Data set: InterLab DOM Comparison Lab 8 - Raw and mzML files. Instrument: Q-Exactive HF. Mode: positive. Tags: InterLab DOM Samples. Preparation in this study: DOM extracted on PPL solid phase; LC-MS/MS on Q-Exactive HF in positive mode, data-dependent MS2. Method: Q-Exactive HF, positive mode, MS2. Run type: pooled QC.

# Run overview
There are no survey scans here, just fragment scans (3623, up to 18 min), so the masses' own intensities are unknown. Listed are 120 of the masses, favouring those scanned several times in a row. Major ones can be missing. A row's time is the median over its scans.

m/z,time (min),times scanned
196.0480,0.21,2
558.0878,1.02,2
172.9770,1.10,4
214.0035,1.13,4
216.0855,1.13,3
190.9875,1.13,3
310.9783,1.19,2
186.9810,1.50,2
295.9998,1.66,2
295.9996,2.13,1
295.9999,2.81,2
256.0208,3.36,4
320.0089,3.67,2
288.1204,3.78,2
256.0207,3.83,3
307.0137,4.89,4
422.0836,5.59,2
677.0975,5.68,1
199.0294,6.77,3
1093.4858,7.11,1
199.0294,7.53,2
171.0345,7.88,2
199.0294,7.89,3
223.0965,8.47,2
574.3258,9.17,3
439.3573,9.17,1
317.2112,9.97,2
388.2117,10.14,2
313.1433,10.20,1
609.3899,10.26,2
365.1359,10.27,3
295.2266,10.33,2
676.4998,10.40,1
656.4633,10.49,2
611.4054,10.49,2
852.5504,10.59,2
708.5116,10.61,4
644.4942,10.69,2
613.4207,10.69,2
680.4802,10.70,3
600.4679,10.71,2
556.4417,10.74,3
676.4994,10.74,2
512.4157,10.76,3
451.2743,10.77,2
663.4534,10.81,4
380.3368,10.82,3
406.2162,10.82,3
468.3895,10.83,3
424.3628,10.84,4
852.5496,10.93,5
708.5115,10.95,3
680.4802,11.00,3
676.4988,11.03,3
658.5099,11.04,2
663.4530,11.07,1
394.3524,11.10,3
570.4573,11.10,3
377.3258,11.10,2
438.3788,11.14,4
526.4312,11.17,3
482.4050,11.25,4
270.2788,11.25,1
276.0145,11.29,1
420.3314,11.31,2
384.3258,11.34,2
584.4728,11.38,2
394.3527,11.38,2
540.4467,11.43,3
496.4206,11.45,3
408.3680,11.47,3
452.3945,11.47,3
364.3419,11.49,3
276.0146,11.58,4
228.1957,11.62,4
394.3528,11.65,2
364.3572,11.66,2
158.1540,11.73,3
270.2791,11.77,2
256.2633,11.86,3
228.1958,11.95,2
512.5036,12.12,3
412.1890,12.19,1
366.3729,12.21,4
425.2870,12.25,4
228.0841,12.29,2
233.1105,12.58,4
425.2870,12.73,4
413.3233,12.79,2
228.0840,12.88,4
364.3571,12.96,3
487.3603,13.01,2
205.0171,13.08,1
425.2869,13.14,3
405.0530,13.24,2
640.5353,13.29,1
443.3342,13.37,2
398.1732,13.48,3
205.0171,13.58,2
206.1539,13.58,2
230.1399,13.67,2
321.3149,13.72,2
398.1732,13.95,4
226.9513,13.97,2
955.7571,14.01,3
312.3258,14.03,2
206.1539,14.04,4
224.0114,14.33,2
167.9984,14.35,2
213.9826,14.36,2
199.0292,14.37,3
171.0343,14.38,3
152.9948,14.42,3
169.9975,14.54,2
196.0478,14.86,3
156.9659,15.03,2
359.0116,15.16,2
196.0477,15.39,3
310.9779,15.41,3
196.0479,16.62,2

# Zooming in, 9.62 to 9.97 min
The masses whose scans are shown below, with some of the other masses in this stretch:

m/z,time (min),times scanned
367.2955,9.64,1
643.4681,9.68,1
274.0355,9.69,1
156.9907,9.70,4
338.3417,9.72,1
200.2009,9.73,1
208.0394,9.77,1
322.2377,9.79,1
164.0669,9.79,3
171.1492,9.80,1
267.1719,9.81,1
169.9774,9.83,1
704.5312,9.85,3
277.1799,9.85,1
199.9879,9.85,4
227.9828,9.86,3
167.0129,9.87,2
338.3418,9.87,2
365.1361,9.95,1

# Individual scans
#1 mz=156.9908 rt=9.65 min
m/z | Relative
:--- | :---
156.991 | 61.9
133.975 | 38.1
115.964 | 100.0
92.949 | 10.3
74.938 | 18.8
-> Reads as inorganic or metal-containing ion.

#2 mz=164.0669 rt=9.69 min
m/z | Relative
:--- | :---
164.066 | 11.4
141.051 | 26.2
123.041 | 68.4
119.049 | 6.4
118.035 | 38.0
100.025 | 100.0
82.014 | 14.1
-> Reads as magnesium adduct ion (MgC6H10N3O+).

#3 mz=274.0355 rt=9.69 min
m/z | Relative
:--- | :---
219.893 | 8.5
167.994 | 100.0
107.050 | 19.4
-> Likely formula C14H11NOS2 ([M+H]+, ion C14H12NOS2+).
Peaks: 107.050: C7H7O+ (loss of C7H5NS2) | 167.994: C7H6NS2+ (loss of C7H6O)

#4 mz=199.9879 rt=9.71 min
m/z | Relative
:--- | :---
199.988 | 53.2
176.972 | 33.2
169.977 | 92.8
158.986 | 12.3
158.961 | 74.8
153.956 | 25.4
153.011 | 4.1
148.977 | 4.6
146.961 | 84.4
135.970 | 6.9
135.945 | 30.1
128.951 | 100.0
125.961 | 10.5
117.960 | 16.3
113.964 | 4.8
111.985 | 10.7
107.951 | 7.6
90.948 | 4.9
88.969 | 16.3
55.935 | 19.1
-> Reads as inorganic or metal-containing ion.

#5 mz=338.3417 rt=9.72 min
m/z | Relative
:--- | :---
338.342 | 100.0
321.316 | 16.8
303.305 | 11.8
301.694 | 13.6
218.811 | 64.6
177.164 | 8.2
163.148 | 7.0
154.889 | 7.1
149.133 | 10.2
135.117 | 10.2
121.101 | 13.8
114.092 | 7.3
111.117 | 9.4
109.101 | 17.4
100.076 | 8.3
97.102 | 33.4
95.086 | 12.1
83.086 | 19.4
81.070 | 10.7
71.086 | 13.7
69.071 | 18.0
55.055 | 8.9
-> Tentatively the lipid FA 22:1 amide (C22H43NO, [M+H]+).
Peaks: 55.055: C4H7+ | 69.071: C5H9+ | 71.086: C5H11+ | 81.070: C6H9+ | 83.086: C6H11+ | 95.086: C7H11+ | 97.102: C7H13+ | 100.076: C5H10NO+ | 109.101: C8H13+ | 111.117: C8H15+ | 114.092: C6H12NO+ | 121.101: C9H13+ | 135.117: C10H15+ | 149.133: C11H17+ | 163.148: C12H19+ | 177.164: C13H21+ | 303.305: C22H39+ (loss of H2O + NH3) | 321.316: C22H41O+ (loss of NH3) | 338.342: precursor

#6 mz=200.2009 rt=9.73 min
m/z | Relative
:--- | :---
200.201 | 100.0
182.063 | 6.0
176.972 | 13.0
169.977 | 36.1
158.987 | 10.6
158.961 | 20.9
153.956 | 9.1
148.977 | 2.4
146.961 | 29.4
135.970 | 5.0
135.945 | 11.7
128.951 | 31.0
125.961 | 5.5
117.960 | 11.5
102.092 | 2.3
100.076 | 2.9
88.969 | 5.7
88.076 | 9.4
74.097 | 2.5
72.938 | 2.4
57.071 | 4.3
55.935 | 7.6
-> Likely formula C12H25NO ([M+H]+, ion C12H26NO+). Some main peaks are unassigned, so the spectrum may be mixed.

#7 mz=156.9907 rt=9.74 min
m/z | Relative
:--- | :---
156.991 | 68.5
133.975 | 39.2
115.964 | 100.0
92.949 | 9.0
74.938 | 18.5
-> Reads as inorganic or metal-containing ion.

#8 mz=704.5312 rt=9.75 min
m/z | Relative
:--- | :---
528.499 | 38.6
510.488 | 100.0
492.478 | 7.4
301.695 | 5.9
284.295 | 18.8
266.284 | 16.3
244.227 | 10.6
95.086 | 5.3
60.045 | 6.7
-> [M+H]+ of C38H73NO10; a weak lead is Alpha-Galactouronosylceramide II, CCCCCCCCCCCCCCCC(O)C(COC1OC(C(=O)O)C(O)C(O)C1O)NC(=O)C(O)CCCCCCCCCCCC or something close to it. Likely class: Sphingolipids.
Peaks: 60.045: C2H6NO+ | 95.086: C7H11+ | 244.227: C14H30NO2+ | 266.284: C18H36N+ | 284.295: C18H38NO+ | 492.478: C32H62NO2+ | 510.488: C32H64NO3+ (loss of C6H10O7) | 528.499: C32H66NO4+ (loss of C6H8O6)

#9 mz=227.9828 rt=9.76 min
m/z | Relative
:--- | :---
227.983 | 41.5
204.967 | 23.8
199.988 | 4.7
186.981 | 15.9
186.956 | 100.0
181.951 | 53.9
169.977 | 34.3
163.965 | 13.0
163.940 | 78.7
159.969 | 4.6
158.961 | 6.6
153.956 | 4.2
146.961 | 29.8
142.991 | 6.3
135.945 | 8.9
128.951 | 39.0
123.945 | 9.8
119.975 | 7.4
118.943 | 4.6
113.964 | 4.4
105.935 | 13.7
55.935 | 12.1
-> Reads as inorganic or metal-containing ion.

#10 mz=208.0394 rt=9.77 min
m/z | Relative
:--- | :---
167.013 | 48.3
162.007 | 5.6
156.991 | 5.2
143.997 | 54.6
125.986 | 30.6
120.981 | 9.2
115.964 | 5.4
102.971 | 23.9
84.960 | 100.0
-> Reads as calcium adduct ion (CaC7H10N3O2+).

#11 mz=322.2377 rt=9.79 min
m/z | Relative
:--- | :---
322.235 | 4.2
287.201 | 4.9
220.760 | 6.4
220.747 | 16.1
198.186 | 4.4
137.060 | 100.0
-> Ion formula C19H32NO3+; adduct and structure open. Likely class: Phenols.
Peaks: 137.060: C8H9O2+ (loss of C11H23NO) | 198.186: C12H24NO+ (loss of C7H8O2) | 287.201: C19H27O2+ (loss of H2O + NH3) | 322.235: precursor

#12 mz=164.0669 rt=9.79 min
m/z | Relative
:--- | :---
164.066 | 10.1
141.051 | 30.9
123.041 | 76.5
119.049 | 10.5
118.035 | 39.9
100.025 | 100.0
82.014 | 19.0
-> Reads as magnesium adduct ion (MgC6H10N3O+).

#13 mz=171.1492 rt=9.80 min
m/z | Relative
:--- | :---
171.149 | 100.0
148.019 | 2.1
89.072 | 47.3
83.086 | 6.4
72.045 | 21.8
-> Likely formula C9H18N2O ([M+H]+, ion C9H19N2O+).
Structure candidates for C9H18N2O [M+H]+, most likely first: 3-Cyclohexyl-1,1-dimethylurea, CN(C)C(=O)NC1CCCCC1 0.28 | other 0.72
Peaks: 72.045: C3H6NO+ (loss of C6H13N) | 83.086: C6H11+ (loss of C3H8N2O) | 89.072: C3H9N2O+ (loss of C6H10) | 171.149: precursor

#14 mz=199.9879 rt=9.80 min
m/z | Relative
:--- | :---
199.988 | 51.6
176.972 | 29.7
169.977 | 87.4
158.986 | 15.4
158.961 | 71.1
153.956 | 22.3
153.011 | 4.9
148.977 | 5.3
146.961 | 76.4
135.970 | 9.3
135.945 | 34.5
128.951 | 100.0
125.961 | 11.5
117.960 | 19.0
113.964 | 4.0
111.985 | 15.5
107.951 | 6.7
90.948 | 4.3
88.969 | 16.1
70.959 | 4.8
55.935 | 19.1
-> Reads as inorganic or metal-containing ion.

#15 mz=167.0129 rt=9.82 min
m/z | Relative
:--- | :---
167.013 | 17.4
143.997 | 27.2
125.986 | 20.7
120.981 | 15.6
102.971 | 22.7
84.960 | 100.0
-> Reads as inorganic or metal-containing ion.

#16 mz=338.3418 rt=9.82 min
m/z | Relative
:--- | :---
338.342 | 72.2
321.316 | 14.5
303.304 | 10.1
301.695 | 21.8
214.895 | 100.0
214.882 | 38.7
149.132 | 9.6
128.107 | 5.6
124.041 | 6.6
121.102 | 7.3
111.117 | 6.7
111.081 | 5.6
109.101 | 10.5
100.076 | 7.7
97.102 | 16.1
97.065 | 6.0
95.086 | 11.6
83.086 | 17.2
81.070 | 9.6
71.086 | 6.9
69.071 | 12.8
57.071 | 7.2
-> Best ion formula, uncertain: C22H44NO+.

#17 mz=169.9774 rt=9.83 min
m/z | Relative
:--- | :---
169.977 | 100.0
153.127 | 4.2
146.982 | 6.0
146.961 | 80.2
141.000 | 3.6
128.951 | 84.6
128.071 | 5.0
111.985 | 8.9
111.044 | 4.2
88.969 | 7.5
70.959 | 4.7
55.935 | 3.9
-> Reads as inorganic or metal-containing ion.

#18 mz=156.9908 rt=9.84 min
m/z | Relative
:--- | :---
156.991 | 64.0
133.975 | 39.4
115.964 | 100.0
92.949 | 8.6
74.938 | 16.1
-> Reads as inorganic or metal-containing ion.

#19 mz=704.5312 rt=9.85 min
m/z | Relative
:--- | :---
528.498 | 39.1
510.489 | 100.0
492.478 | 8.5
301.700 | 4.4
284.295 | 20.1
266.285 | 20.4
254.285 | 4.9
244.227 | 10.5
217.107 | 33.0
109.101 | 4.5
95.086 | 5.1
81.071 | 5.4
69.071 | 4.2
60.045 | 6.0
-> [M+H]+ of C38H73NO10; a weak lead is Alpha-Galactouronosylceramide II, CCCCCCCCCCCCCCCC(O)C(COC1OC(C(=O)O)C(O)C(O)C1O)NC(=O)C(O)CCCCCCCCCCCC or something close to it.
Peaks: 60.045: C2H6NO+ | 69.071: C5H9+ | 81.071: C6H9+ | 95.086: C7H11+ | 109.101: C8H13+ | 217.107: C10H17O5+ | 244.227: C14H30NO2+ | 254.285: C17H36N+ | 266.285: C18H36N+ | 284.295: C18H38NO+ | 492.478: C32H62NO2+ | 510.489: C32H64NO3+ (loss of C6H10O7) | 528.498: C32H66NO4+ (loss of C6H8O6)

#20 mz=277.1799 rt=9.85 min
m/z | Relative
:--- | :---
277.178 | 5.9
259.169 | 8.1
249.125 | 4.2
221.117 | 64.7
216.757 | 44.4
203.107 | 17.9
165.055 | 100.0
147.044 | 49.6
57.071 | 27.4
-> Tentatively 3,5-Di-tert-butyl-4-hydroxycinnamic acid, (E)-, CC(C)(C)c1cc(C=CC(=O)O)cc(C(C)(C)C)c1O (C17H24O3, [M+H]+). Likely class: Cinnamic acids and derivatives.
Structure candidates for C17H24O3 [M+H]+, most likely first: 3,5-Di-tert-butyl-4-hydroxycinnamic acid, (E)-, CC(C)(C)c1cc(C=CC(=O)O)cc(C(C)(C)C)c1O 0.69 | 6,8-ditert-butyl-2-hydroxy-2,3-dihydrochromen-4-one, CC(C)(C)c1cc2c(c(C(C)(C)C)c1)OC(O)CC2=O 0.04 | other 0.27
Peaks: 57.071: C4H9+ | 147.044: C9H7O2+ (loss of C8H18O) | 165.055: C9H9O3+ (loss of C8H16) | 203.107: C13H15O2+ (loss of C4H10O) | 221.117: C13H17O3+ (loss of C4H8) | 259.169: C17H23O2+ (loss of H2O) | 277.178: precursor

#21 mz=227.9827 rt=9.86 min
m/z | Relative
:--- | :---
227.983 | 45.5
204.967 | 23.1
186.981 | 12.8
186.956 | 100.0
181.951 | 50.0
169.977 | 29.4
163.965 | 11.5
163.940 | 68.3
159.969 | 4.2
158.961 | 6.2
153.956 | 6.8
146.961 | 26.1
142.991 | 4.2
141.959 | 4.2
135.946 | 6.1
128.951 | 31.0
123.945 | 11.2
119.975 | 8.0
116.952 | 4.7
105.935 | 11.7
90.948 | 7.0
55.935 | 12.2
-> Reads as inorganic or metal-containing ion.

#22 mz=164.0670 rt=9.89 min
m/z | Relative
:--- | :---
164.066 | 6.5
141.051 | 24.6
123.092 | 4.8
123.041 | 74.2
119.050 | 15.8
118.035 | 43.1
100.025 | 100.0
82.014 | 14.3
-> Reads as magnesium adduct ion (MgC6H10N3O+).

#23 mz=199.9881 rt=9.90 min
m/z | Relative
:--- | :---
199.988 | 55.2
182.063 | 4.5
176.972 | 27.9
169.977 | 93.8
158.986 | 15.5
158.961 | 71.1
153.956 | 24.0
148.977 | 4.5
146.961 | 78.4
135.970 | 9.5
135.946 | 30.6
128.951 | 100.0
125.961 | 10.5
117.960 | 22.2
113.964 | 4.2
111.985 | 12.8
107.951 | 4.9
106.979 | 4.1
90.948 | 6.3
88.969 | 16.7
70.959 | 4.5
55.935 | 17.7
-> Reads as inorganic or metal-containing ion.

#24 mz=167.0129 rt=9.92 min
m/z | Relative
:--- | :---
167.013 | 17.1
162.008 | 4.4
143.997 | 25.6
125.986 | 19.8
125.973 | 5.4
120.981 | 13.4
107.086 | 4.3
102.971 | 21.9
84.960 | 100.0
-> Reads as inorganic or metal-containing ion.

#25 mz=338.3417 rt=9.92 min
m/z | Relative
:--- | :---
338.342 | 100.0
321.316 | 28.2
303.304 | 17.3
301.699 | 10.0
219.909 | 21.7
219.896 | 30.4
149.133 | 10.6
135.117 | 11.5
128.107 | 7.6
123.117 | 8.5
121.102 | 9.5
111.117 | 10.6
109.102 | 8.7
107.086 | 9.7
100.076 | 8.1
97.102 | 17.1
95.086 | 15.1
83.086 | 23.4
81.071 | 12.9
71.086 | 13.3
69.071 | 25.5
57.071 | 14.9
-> Tentatively the lipid FA 22:1 amide (C22H43NO, [M+H]+).
Peaks: 57.071: C4H9+ | 69.071: C5H9+ | 71.086: C5H11+ | 81.071: C6H9+ | 83.086: C6H11+ | 95.086: C7H11+ | 97.102: C7H13+ | 100.076: C5H10NO+ | 107.086: C8H11+ | 109.102: C8H13+ | 111.117: C8H15+ | 121.102: C9H13+ | 123.117: C9H15+ | 128.107: C7H14NO+ | 135.117: C10H15+ | 149.133: C11H17+ | 321.316: C22H41O+ (loss of NH3) | 338.342: precursor

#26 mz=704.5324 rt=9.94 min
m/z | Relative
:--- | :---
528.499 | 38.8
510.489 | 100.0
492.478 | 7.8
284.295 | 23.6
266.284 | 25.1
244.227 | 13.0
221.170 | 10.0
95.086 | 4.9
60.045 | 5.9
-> [M+H]+ of C38H73NO10; a weak lead is Alpha-Galactouronosylceramide II, CCCCCCCCCCCCCCCC(O)C(COC1OC(C(=O)O)C(O)C(O)C1O)NC(=O)C(O)CCCCCCCCCCCC or something close to it. Likely class: Sphingolipids.
Peaks: 60.045: C2H6NO+ | 95.086: C7H11+ | 244.227: C14H30NO2+ | 266.284: C18H36N+ | 284.295: C18H38NO+ | 492.478: C32H62NO2+ | 510.489: C32H64NO3+ (loss of C6H10O7) | 528.499: C32H66NO4+ (loss of C6H8O6)

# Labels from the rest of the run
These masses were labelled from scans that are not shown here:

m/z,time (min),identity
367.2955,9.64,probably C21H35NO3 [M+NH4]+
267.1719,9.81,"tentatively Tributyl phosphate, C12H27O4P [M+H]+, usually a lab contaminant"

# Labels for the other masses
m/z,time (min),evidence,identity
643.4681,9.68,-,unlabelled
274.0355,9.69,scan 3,probably C14H11NOS2 [M+H]+
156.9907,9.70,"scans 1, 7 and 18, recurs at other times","probably an inorganic or metal-containing ion (perhaps background, or a peak's tail)"
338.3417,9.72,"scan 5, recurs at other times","tentatively FA 22:1 amide, C22H43NO [M+H]+, usually a lab contaminant (perhaps background, or a peak's tail)"
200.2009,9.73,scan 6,probably C12H25NO [M+H]+ (the spectrum may be mixed)
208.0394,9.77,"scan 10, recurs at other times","probably a calcium adduct ion (perhaps background, or a peak's tail)"
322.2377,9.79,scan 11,C19H32NO3+
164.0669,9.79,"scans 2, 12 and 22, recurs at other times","probably a magnesium adduct ion (perhaps background, or a peak's tail)"
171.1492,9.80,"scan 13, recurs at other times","probably C9H18N2O [M+H]+ (perhaps background, or a peak's tail)"
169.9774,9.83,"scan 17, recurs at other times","probably an inorganic or metal-containing ion (perhaps background, or a peak's tail)"
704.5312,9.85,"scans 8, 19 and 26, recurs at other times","tentatively Alpha-Galactouronosylceramide II or an isomer, C38H73NO10 [M+H]+ (perhaps background, or a peak's tail)"
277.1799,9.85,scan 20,"tentatively 3,5-Di-tert-butyl-4-hydroxycinnamic acid, (E)-, C17H24O3 [M+H]+, usually a lab contaminant"
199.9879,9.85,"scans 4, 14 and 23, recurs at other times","probably an inorganic or metal-containing ion (perhaps background, or a peak's tail)"
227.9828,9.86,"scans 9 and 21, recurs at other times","probably an inorganic or metal-containing ion (perhaps background, or a peak's tail)"
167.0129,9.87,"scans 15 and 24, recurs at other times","probably an inorganic or metal-containing ion (perhaps background, or a peak's tail)"
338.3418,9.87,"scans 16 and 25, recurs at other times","tentatively FA 22:1 amide, C22H43NO [M+H]+, usually a lab contaminant (perhaps background, or a peak's tail)"
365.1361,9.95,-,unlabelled